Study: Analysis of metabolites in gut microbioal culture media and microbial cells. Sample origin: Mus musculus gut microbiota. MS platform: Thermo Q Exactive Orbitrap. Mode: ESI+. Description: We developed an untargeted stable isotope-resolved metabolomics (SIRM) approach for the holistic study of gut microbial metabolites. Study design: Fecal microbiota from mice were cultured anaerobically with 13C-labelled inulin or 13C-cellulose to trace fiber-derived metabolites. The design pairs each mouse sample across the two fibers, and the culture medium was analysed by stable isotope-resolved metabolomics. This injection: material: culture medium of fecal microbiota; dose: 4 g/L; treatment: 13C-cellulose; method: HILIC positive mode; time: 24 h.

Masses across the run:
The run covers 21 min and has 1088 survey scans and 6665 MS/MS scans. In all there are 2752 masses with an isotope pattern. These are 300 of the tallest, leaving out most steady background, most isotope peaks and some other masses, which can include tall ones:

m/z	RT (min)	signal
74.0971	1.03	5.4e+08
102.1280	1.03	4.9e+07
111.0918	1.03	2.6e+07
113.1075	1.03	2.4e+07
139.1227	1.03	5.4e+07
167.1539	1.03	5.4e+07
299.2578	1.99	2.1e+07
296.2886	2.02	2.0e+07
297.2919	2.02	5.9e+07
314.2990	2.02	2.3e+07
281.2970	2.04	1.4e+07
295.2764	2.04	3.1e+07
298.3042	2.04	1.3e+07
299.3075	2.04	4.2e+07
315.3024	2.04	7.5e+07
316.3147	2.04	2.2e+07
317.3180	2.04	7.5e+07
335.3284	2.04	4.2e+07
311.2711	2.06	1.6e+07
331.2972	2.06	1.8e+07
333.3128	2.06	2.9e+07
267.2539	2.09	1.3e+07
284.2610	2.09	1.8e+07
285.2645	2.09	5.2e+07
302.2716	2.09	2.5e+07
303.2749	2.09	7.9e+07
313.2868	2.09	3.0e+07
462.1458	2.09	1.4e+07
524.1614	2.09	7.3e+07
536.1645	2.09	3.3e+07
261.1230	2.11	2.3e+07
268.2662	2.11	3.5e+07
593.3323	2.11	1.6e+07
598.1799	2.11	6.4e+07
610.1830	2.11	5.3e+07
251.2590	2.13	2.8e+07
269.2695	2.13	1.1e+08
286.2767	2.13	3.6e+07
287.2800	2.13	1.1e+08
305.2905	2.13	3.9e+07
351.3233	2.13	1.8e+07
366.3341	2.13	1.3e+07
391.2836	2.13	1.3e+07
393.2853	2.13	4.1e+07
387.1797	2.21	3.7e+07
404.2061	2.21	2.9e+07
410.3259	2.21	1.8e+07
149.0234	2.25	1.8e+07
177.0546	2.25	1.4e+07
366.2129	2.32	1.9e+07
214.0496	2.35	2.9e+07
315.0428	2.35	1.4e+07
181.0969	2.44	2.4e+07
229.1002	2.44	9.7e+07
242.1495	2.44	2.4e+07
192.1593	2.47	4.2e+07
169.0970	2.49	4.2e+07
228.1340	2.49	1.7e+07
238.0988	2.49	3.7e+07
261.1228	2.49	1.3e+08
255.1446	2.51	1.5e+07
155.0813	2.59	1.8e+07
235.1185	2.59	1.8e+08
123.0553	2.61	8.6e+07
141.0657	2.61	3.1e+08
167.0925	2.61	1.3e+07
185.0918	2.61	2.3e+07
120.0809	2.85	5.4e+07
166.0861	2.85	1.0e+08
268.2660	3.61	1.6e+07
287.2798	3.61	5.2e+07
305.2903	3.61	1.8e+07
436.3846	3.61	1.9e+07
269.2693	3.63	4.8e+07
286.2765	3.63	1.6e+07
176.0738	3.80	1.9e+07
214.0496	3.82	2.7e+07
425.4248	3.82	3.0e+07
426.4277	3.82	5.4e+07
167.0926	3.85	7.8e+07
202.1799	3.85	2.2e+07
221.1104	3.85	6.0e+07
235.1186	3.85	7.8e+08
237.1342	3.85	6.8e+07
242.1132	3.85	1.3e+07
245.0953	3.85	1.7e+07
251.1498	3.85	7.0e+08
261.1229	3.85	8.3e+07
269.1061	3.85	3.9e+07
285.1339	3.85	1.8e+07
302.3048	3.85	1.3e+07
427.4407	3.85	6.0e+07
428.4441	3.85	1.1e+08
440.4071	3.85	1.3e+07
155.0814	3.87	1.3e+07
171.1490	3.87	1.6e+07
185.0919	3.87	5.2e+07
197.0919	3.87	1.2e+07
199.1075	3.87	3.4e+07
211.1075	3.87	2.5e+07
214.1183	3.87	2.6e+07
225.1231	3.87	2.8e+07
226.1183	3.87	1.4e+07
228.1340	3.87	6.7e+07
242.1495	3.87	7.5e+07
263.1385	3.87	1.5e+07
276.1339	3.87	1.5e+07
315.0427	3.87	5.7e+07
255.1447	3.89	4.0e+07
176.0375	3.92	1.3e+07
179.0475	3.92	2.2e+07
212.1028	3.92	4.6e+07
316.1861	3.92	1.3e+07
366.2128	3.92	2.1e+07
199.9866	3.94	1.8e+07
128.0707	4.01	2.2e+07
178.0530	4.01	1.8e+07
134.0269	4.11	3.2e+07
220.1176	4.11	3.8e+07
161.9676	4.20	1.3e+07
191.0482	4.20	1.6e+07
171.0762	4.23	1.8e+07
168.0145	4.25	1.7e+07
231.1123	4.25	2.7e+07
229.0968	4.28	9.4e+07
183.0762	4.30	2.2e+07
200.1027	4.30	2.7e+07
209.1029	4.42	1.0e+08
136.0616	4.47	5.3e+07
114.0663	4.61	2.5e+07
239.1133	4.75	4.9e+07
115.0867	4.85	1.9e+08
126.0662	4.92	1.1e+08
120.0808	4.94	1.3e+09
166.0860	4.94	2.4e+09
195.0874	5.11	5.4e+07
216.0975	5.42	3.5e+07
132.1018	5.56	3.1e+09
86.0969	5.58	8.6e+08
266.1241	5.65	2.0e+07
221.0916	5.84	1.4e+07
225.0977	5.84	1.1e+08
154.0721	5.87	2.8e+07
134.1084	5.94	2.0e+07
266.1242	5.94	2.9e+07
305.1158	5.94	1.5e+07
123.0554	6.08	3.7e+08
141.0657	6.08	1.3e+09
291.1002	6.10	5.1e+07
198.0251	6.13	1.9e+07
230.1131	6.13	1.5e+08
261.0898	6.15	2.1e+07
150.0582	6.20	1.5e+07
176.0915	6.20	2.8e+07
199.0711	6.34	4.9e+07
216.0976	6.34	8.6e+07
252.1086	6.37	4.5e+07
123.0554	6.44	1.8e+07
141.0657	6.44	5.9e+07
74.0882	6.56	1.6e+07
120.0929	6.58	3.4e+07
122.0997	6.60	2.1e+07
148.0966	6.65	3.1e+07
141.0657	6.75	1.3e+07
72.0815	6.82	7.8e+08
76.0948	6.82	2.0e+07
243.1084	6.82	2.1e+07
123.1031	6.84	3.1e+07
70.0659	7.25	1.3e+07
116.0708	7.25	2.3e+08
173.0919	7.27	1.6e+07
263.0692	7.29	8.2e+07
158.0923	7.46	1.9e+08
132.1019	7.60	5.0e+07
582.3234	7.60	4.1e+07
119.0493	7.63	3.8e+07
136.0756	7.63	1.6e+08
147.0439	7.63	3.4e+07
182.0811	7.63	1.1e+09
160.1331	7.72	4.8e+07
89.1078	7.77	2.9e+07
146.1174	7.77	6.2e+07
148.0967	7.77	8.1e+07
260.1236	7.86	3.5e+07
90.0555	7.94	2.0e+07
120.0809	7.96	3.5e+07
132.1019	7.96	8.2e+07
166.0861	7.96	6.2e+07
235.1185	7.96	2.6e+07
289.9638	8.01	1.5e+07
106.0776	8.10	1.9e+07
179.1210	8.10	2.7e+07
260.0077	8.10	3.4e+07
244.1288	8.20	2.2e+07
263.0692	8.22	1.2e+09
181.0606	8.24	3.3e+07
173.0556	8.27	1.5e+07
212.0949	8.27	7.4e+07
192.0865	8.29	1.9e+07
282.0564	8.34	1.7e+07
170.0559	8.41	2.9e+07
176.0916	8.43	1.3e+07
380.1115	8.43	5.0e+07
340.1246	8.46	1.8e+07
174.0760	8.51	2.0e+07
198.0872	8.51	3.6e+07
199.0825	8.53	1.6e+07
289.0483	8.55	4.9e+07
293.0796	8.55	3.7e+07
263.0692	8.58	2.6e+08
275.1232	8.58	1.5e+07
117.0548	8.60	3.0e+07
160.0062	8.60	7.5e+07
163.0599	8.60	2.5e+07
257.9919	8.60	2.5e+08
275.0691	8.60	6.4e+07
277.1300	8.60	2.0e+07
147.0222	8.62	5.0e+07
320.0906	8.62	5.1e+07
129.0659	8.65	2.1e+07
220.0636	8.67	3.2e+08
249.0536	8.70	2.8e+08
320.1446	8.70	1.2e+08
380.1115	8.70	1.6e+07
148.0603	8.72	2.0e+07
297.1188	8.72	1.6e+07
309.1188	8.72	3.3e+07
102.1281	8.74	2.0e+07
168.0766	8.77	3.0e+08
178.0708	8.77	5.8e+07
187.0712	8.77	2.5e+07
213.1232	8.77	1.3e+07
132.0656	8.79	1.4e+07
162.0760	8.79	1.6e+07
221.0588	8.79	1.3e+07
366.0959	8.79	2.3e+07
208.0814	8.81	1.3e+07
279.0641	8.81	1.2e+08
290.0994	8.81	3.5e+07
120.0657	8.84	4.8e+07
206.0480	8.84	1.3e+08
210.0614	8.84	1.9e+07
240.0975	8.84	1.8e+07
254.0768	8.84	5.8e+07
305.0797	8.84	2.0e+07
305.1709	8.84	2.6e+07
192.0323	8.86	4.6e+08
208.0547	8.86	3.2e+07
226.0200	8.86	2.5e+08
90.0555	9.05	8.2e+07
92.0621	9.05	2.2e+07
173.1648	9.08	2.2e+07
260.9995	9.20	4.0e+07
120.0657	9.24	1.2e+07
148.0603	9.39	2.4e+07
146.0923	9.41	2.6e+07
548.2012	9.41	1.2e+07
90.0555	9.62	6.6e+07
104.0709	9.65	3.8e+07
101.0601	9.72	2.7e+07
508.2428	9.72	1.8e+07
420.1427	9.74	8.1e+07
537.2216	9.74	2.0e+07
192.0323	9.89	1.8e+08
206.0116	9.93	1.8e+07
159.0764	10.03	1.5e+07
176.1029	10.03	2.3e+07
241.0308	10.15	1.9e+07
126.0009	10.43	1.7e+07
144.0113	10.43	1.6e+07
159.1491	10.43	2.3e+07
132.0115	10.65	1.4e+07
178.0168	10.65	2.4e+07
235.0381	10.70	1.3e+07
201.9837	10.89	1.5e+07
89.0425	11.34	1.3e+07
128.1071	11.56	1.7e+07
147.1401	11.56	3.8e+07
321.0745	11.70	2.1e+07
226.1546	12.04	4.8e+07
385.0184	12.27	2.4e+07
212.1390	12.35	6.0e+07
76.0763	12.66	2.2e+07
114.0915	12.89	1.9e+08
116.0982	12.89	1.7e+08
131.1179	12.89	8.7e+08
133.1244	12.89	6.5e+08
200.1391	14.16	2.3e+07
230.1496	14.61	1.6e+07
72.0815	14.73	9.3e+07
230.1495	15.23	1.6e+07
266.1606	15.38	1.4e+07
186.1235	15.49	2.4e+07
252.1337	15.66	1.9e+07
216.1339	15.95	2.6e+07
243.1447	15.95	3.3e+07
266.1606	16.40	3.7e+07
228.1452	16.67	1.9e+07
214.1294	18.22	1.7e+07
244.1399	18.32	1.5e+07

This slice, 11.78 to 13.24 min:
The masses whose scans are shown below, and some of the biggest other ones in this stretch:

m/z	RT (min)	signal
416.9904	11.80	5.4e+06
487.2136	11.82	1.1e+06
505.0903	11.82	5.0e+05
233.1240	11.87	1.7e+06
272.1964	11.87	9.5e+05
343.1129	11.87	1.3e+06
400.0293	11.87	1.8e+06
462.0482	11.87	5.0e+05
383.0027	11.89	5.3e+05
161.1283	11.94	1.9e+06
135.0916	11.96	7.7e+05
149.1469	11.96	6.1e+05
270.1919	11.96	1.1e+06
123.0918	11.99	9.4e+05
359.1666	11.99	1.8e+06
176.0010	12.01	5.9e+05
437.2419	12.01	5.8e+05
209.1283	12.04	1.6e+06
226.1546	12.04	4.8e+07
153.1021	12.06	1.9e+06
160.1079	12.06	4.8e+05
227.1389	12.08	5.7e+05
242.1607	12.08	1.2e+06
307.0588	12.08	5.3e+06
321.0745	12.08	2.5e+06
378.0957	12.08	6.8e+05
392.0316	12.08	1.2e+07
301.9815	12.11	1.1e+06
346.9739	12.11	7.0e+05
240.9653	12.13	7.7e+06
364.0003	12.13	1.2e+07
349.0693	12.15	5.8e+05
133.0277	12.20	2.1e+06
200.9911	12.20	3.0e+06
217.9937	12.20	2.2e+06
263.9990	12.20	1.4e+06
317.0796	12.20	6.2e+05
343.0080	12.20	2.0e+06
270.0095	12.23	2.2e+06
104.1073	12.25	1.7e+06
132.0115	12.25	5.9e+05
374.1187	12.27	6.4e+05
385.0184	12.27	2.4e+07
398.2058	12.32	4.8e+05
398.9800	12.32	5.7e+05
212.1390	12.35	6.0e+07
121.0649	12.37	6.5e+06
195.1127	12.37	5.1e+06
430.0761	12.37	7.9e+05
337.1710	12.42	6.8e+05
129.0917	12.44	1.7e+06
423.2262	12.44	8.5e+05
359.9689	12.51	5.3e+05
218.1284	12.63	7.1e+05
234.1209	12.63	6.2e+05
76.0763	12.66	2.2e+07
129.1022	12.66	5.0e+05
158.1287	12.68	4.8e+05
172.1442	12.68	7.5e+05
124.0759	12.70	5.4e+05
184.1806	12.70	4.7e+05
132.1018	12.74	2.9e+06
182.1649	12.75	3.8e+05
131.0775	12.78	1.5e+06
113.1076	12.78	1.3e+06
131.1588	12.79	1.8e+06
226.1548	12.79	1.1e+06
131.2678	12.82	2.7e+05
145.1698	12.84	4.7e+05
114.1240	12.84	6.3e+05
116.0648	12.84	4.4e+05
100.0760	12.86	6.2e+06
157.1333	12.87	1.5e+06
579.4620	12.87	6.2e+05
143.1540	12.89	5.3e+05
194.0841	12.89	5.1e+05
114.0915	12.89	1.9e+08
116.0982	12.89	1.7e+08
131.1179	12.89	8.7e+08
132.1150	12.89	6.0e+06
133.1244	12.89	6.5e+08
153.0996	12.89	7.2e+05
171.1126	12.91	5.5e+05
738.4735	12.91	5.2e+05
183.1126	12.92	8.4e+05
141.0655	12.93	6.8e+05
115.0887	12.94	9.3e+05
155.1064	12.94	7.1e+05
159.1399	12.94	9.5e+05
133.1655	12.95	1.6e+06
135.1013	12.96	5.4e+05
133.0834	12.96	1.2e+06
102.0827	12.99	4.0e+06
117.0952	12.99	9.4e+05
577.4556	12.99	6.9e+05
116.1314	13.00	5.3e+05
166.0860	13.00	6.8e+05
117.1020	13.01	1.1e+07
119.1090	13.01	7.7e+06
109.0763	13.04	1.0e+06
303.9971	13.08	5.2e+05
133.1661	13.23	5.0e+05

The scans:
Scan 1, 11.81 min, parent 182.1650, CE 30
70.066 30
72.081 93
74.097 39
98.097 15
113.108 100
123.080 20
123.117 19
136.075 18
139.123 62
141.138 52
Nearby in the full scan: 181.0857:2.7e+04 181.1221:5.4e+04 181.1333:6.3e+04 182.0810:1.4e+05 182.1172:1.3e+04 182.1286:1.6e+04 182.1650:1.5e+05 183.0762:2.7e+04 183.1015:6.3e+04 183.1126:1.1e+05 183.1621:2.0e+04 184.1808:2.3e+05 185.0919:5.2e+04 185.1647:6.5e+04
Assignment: Ion formula C10H20N3+; adduct and structure open.
Peak assignments:
- 141.138 C8H17N2+ (loss of C2H3N)
- 139.123 C8H15N2+ (loss of C2H5N)
- 123.117 C9H15+ (loss of CH5N3)
- 113.108 C6H13N2+ (loss of C4H7N)
- 98.097 C6H12N+ (loss of C4H8N2)
- 74.097 C4H12N+
- 72.081 C4H10N+
- 70.066 C4H8N+

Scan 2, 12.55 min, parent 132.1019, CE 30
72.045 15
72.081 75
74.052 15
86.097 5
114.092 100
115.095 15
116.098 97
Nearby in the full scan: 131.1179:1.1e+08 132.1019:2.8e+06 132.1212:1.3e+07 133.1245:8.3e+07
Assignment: Ion C6H14NO2+, likely [M+H]+ of C6H13NO2; structure open.
Peak assignments:
- 114.092 C6H12NO+ (loss of H2O)
- 86.097 C5H12N+ (loss of CH2O2)
- 72.081 C4H10N+ (loss of C2H4O2)
- 72.045 C3H6NO+ (loss of C3H8O)

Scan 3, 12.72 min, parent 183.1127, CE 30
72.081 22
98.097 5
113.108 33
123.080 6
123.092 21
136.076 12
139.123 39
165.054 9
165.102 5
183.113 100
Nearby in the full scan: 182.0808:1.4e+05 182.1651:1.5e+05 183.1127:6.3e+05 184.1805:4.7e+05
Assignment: Ion formula C9H15N2O2+; adduct and structure open.
Peak assignments:
- 183.113 precursor
- 165.102 C9H13N2O+ (loss of H2O)
- 139.123 C8H15N2+ (loss of CO2)
- 136.076 C8H10NO+ (loss of CH5NO)
- 123.092 C7H11N2+ (loss of C2H4O2)
- 123.080 C8H11O+ (loss of CH4N2O)
- 113.108 C6H13N2+ (loss of C3H2O2)
- 98.097 C6H12N+ (loss of C3H3NO2)
- 72.081 C4H10N+

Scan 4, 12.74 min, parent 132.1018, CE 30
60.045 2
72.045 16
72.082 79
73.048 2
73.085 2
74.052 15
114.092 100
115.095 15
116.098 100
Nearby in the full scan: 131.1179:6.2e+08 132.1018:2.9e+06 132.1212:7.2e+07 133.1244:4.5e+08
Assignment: Ion C6H14NO2+, likely [M+H]+ of C6H13NO2; structure open.
Peak assignments:
- 114.092 C6H12NO+ (loss of H2O)
- 72.082 C4H10N+ (loss of C2H4O2)
- 72.045 C3H6NO+ (loss of C3H8O)

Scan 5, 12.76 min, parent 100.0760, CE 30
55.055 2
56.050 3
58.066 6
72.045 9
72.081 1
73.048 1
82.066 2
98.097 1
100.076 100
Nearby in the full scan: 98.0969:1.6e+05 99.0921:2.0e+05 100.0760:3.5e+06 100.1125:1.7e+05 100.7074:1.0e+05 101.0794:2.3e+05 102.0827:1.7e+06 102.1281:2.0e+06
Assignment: Ion formula C5H10NO+; adduct and structure open.
Peak assignments:
- 100.076 precursor
- 82.066 C5H8N+ (loss of H2O)
- 72.081 C4H10N+ (loss of CO)
- 72.045 C3H6NO+ (loss of C2H4)
- 58.066 C3H8N+ (loss of C2H2O)
- 56.050 C3H6N+ (loss of C2H4O)
- 55.055 C4H7+ (loss of CH3NO)

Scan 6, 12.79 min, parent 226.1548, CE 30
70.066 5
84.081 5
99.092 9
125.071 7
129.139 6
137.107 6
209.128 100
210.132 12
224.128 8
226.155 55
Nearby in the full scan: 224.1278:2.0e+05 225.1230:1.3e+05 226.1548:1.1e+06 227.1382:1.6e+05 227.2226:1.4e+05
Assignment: Ion C11H20N3O2+, likely [M+H]+ of C11H19N3O2; structure open.
Peak assignments:
- 226.155 precursor
- 209.128 C11H17N2O2+ (loss of NH3)
- 137.107 C8H13N2+ (loss of C3H7NO2)
- 129.139 C7H17N2+ (loss of C4H3NO2)
- 125.071 C6H9N2O+
- 99.092 C5H11N2+
- 84.081 C5H10N+
- 70.066 C4H8N+

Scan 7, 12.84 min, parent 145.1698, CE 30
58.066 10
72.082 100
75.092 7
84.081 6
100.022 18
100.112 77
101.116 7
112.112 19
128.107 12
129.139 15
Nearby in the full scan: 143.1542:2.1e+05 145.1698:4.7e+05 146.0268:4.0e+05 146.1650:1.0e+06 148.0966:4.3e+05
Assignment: Ion formula C8H21N2+; adduct and structure open. Class: Organonitrogen compounds.
Peak assignments:
- 129.139 C7H17N2+ (loss of CH4)
- 100.112 C6H14N+ (loss of C2H7N)
- 75.092 C3H11N2+ (loss of C5H10)
- 72.082 C4H10N+ (loss of C4H11N)
- 58.066 C3H8N+ (loss of C5H13N)

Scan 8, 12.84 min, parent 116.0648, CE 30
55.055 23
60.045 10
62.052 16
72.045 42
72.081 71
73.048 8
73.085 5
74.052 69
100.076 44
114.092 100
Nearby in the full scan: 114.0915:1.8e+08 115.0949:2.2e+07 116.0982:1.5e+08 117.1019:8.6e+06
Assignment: No formula scored well. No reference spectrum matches. The spectrum may be mixed.

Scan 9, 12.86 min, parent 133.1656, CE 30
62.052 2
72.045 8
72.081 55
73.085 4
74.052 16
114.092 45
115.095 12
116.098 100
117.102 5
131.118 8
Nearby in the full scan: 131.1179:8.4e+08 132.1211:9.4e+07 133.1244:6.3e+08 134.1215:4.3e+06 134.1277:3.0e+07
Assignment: No formula scored well. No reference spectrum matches. The spectrum may be mixed.

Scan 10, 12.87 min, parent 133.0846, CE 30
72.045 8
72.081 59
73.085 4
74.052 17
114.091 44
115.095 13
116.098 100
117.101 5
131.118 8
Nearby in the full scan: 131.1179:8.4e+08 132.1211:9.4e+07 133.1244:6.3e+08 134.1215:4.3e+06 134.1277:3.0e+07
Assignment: Small ions: 72.045 C3H6NO+. No formula scored well. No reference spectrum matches. The spectrum may be mixed.

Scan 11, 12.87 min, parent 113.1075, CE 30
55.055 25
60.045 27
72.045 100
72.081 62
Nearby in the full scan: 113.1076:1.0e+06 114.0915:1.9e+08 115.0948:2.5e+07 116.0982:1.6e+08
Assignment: Ion formula C6H13N2+; adduct and structure open. This ion alone may not settle the call. Much of the strong signal is not assigned to this ion.

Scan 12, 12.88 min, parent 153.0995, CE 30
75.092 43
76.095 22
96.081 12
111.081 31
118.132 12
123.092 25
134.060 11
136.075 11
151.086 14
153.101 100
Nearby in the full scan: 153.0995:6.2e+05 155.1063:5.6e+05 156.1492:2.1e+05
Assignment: Small ions: 75.092 C3H11N2+. No formula scored well. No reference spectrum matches.

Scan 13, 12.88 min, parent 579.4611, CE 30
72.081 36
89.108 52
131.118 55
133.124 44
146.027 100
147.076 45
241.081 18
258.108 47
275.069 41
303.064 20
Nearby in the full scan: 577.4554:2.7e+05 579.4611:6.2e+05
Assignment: Small ions: 147.076 C5H11N2O3+, 131.118 C6H15N2O+, 89.108 C4H13N2+, 72.081 C4H10N+. No formula scored well. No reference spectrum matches.

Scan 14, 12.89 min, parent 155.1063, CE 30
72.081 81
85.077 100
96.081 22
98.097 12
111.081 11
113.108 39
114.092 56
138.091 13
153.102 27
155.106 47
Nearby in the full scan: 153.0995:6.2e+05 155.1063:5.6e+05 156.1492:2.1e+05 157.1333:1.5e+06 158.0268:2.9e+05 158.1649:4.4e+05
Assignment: Ion C9H15O2+, likely [M+H]+ of C9H14O2; structure open. Much of the strong signal is not assigned to this ion.

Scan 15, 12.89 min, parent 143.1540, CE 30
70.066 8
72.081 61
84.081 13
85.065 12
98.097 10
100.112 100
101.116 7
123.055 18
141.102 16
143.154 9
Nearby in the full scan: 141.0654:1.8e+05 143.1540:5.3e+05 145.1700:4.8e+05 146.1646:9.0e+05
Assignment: Ion formula C8H19N2+; adduct and structure open.
Peak assignments:
- 143.154 precursor
- 100.112 C6H14N+ (loss of C2H5N)
- 98.097 C6H12N+ (loss of C2H7N)
- 84.081 C5H10N+ (loss of C3H9N)
- 72.081 C4H10N+ (loss of C4H9N)
- 70.066 C4H8N+ (loss of C4H11N)

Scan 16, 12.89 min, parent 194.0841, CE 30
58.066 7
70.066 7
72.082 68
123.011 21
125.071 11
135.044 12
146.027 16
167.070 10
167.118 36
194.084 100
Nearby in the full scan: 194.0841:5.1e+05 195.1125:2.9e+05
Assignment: Ion formula C7H16NO3S+; adduct and structure open. Class: Organic sulfonic acids and derivatives.
Peak assignments:
- 194.084 precursor
- 146.027 C5H8NO2S+
- 123.011 C3H7O3S+ (loss of C4H9N)
- 72.082 C4H10N+
- 70.066 C4H8N+
- 58.066 C3H8N+
Structure candidates, most likely first:
- 0.15 C=C[N+](C)(C)CCCS(=O)(=O)O as [M]+ (in silico)
- 0.08 3-[2-hydroxypropyl(methyl)amino]propane-1-sulfonic acid, CC(O)CN(C)CCCS(=O)(=O)O as [M+H-H2O]+
- 0.06 C[N+](C)(CCO)CCCS(=O)(=O)[O-] as [M+H-H2O]+
- 0.71 none of these

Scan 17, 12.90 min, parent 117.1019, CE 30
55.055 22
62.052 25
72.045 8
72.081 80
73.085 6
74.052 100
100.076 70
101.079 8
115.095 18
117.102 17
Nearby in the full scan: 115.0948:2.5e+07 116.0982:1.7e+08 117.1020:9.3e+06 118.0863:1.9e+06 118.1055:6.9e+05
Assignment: Ion formula probably C5H13N2O+.
Peak assignments:
- 100.076 C5H10NO+ (loss of NH3)
- 72.081 C4H10N+ (loss of CH3NO)
- 72.045 C3H6NO+ (loss of C2H7N)
- 55.055 C4H7+ (loss of CH6N2O)

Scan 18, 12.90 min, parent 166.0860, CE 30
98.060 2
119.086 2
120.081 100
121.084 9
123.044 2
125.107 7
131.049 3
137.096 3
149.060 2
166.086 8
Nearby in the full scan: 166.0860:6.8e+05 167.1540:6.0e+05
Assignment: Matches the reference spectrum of Phenylalanine. Formula C9H11NO2, ion [M+H]+, structure c1(CC(N)C(=O)O)ccccc1. Class: Carboxylic acids and derivatives.
Peak assignments:
- 166.086 precursor
- 149.060 C9H9O2+ (loss of NH3)
- 131.049 C9H7O+ (loss of H2O + NH3)
- 120.081 C8H10N+ (loss of CH2O2)

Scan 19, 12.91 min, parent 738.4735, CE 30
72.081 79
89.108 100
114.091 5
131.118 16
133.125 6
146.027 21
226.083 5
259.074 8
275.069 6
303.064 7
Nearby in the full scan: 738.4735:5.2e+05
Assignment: Small ions: 131.118 C6H15N2O+, 114.091 C6H12NO+, 89.108 C4H13N2+, 72.081 C4H10N+. No formula scored well. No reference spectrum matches.

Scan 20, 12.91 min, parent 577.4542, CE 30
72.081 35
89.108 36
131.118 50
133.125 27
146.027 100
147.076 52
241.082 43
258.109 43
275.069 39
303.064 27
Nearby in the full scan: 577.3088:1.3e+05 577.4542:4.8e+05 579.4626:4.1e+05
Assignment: Small ions: 147.076 C5H11N2O3+, 89.108 C4H13N2+, 72.081 C4H10N+. No formula scored well. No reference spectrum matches.

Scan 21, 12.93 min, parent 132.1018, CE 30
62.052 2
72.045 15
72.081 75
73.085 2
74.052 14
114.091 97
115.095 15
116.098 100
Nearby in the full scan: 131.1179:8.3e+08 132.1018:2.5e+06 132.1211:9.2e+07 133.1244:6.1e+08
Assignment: Ion C6H14NO2+, likely [M+H]+ of C6H13NO2; structure open. The spectrum may be mixed.
Peak assignments:
- 114.091 C6H12NO+ (loss of H2O)
- 72.081 C4H10N+ (loss of C2H4O2)
- 72.045 C3H6NO+ (loss of C3H8O)

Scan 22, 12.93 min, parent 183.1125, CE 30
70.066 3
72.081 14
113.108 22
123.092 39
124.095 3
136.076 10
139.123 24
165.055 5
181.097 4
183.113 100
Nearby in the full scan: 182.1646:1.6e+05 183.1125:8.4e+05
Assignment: Ion formula C9H15N2O2+; adduct and structure open.
Peak assignments:
- 183.113 precursor
- 139.123 C8H15N2+ (loss of CO2)
- 136.076 C8H10NO+ (loss of CH5NO)
- 123.092 C7H11N2+ (loss of C2H4O2)
- 113.108 C6H13N2+ (loss of C3H2O2)
- 72.081 C4H10N+
- 70.066 C4H8N+

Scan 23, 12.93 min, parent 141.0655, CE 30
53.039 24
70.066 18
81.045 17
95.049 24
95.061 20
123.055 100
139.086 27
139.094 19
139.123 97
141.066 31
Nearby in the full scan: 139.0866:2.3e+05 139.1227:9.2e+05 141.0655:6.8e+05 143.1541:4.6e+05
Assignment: Ion C6H9N2O2+, likely [M+H]+ of C6H8N2O2; structure open.

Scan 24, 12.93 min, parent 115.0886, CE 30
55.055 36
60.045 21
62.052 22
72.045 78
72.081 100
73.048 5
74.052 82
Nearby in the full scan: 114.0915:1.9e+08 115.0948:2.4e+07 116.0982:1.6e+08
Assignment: Small ions: 72.081 C4H10N+, 72.045 C3H6NO+. No formula scored well. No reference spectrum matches. The spectrum may be mixed.

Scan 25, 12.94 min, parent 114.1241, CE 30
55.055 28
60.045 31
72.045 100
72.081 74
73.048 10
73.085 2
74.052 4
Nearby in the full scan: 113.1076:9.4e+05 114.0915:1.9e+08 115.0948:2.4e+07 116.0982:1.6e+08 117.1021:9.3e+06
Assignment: No formula scored well. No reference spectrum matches. The spectrum may be mixed.

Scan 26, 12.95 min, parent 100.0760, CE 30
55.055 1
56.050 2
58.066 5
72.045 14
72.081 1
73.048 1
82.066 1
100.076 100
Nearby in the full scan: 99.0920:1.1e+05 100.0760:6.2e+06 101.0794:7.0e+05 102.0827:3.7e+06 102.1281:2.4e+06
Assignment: Ion formula C5H10NO+; adduct and structure open.
Peak assignments:
- 100.076 precursor
- 82.066 C5H8N+ (loss of H2O)
- 72.081 C4H10N+ (loss of CO)
- 72.045 C3H6NO+ (loss of C2H4)
- 58.066 C3H8N+ (loss of C2H2O)
- 56.050 C3H6N+ (loss of C2H4O)
- 55.055 C4H7+ (loss of CH3NO)

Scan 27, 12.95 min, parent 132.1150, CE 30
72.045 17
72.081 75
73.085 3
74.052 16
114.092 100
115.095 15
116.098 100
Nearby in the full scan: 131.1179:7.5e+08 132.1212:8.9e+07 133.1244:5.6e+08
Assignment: Small ions: 72.081 C4H10N+, 72.045 C3H6NO+. No formula scored well. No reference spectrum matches. The spectrum may be mixed.

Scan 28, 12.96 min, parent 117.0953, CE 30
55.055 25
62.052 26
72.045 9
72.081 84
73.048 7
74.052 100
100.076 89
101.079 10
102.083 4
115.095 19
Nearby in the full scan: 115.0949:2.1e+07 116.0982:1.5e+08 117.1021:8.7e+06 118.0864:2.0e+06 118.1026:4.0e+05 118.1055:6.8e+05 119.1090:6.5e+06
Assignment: No formula scored well. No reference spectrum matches. The spectrum may be mixed.

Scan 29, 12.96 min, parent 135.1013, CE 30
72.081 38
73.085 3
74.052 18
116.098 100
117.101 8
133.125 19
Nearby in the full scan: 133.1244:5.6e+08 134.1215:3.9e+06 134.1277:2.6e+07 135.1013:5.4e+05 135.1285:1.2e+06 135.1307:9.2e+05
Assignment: Ion C6H15O3+, likely [M+H]+ of C6H14O3; structure open. Much of the strong signal is not assigned to this ion. The spectrum may be mixed.

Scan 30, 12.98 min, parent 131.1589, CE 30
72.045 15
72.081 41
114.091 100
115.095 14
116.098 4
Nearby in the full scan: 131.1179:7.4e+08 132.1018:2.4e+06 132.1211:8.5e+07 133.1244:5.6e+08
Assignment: No formula scored well. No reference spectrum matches. The spectrum may be mixed.

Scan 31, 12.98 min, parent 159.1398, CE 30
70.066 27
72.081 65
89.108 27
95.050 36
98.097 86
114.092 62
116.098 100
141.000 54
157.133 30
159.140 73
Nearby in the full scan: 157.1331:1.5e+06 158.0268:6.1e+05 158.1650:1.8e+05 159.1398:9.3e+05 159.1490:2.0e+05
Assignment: No formula scored well. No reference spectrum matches.

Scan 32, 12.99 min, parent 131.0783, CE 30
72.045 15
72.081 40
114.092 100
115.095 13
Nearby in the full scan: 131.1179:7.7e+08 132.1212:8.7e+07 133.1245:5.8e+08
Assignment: Small ions: 72.081 C4H10N+. No formula scored well. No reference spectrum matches. The spectrum may be mixed.

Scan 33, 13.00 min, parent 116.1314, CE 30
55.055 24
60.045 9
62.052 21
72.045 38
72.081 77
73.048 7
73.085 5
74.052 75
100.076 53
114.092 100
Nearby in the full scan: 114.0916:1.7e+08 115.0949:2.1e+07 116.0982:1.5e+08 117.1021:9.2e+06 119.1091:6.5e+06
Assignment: Small ions: 72.081 C4H10N+. No formula scored well. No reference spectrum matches. The spectrum may be mixed.

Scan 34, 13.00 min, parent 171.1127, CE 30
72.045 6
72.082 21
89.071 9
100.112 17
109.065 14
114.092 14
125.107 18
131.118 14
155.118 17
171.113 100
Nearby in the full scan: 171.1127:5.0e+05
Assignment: Ion formula C8H15N2O2+; adduct and structure open.
Peak assignments:
- 171.113 precursor
- 125.107 C7H13N2+ (loss of CH2O2)
- 114.092 C6H12NO+ (loss of C2H3NO)
- 109.065 C7H9O+ (loss of CH6N2O)
- 100.112 C6H14N+ (loss of C2HNO2)
- 89.071 C3H9N2O+ (loss of C5H6O)
- 72.082 C4H10N+ (loss of C4H5NO2)
- 72.045 C3H6NO+ (loss of C5H9NO)

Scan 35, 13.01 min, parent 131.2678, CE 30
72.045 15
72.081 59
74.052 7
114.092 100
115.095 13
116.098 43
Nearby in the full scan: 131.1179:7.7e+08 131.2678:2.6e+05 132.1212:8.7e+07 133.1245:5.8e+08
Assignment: No formula scored well. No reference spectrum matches. The spectrum may be mixed.

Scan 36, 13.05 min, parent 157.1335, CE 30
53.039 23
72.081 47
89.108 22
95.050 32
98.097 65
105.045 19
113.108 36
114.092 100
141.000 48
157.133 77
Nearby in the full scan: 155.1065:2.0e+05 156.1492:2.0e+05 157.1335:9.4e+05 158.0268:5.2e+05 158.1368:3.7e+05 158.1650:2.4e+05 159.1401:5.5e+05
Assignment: Small ions: 114.092 C6H12NO+, 113.108 C6H13N2+, 98.097 C6H12N+, 89.108 C4H13N2+, 72.081 C4H10N+. No formula scored well. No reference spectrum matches.

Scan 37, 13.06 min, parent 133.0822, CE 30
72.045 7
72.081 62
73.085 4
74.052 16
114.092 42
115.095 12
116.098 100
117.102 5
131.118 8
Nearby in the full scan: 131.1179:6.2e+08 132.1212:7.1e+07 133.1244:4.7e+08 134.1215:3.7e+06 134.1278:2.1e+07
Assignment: No formula scored well. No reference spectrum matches. The spectrum may be mixed.

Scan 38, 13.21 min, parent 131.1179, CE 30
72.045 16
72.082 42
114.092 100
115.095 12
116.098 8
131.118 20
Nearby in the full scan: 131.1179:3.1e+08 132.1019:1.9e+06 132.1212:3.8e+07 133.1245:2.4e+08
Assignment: Level 2: N-acetylputrescine | C6H14N2O | [M+H]+ | CC(=O)NCCCCN. Belongs to Organic acids and derivatives > Carboximidic acids and derivatives.
Peak assignments:
- 131.118 precursor
- 114.092 C6H12NO+ (loss of NH3)
- 72.082 C4H10N+ from *CCCCN
- 72.045 C3H6NO+ (loss of C3H9N)

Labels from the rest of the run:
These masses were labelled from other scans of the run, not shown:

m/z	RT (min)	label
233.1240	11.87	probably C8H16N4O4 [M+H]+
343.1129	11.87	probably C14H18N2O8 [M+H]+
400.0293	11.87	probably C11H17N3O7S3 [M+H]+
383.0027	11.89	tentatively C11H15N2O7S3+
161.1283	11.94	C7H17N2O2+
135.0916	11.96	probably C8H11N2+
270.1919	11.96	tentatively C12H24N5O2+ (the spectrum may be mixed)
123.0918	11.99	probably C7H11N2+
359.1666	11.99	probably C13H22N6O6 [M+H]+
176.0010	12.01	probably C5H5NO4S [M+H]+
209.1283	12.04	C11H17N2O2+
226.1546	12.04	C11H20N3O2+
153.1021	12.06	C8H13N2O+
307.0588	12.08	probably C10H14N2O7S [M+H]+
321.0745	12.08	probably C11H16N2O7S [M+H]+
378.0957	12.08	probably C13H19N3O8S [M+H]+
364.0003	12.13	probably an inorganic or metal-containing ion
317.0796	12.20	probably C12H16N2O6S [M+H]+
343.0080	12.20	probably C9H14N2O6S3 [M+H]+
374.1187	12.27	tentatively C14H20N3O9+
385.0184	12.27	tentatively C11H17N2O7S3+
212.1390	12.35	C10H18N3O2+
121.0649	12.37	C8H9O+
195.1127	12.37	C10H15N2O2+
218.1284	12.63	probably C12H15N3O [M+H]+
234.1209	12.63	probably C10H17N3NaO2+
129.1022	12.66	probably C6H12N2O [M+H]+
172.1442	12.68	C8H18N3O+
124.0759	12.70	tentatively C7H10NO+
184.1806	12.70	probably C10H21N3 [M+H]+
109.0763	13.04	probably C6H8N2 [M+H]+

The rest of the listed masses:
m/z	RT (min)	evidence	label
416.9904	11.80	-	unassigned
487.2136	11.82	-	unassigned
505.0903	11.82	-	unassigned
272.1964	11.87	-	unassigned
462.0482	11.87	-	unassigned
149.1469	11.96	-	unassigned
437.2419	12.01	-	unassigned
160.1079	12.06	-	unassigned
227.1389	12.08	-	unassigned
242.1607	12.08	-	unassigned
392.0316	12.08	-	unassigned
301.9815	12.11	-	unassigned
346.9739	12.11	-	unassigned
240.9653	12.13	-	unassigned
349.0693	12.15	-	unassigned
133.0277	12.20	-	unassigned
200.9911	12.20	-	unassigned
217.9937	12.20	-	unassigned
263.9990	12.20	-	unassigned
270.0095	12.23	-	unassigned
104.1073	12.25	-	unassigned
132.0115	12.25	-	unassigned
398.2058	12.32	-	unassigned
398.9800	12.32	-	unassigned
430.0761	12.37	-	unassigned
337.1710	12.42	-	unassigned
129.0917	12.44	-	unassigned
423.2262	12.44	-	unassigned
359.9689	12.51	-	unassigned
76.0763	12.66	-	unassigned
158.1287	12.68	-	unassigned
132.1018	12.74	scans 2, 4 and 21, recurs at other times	probably C6H13NO2 [M+H]+ (perhaps background, or a peak's tail)
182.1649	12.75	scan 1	C10H20N3+
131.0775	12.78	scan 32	unassigned
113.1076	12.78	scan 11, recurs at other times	probably C6H13N2+ (the spectrum may be mixed) (perhaps background, or a peak's tail)
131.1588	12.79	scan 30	unassigned
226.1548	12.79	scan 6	probably C11H19N3O2 [M+H]+
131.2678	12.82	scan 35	unassigned
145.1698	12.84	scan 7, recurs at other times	C8H21N2+ (perhaps background, or a peak's tail)
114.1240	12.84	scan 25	unassigned
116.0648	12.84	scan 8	unassigned
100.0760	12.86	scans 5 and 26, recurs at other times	C5H10NO+ (perhaps background, or a peak's tail)
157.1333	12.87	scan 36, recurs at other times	unassigned (perhaps background, or a peak's tail)
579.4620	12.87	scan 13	unassigned
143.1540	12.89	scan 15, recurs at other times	C8H19N2+ (perhaps background, or a peak's tail)
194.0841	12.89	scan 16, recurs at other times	C7H16NO3S+ (perhaps background, or a peak's tail)
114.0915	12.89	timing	probably [M+H-NH3]+ of the molecule that gives 131.1179 (putatively N-acetylputrescine)
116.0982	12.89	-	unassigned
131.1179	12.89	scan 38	putatively N-acetylputrescine, C6H14N2O [M+H]+
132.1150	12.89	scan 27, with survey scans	probably an isotope peak of 131.1179
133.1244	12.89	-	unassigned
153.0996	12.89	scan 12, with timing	probably [M+Na]+ of the molecule that gives 131.1179 (putatively N-acetylputrescine)
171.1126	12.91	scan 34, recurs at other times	C8H15N2O2+ (perhaps background, or a peak's tail)
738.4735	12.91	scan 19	unassigned
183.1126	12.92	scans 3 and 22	C9H15N2O2+
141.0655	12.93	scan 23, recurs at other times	probably C6H8N2O2 [M+H]+ (perhaps background, or a peak's tail)
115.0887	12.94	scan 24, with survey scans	probably an isotope peak of 114.0915
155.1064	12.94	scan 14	probably C9H14O2 [M+H]+ (the spectrum may be mixed)
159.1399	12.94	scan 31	unassigned
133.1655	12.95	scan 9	unassigned
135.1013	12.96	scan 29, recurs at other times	probably C6H14O3 [M+H]+ (the spectrum may be mixed) (perhaps background, or a peak's tail)
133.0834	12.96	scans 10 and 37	unassigned
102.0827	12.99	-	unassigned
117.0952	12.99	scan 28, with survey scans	probably an isotope peak of 116.0982
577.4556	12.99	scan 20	unassigned
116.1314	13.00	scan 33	unassigned
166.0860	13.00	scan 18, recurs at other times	putatively Phenylalanine, C9H11NO2 [M+H]+ (perhaps background, or a peak's tail)
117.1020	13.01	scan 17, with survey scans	probably an isotope peak of 116.0982, and not the ion that its scan alone suggests
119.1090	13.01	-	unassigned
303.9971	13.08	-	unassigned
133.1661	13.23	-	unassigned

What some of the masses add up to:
- At 12.89 min, 3 masses probably come from one molecule, putatively N-acetylputrescine (C6H14N2O): 131.1179 [M+H]+, 153.0996 [M+Na]+ and 114.0915 [M+H-NH3]+.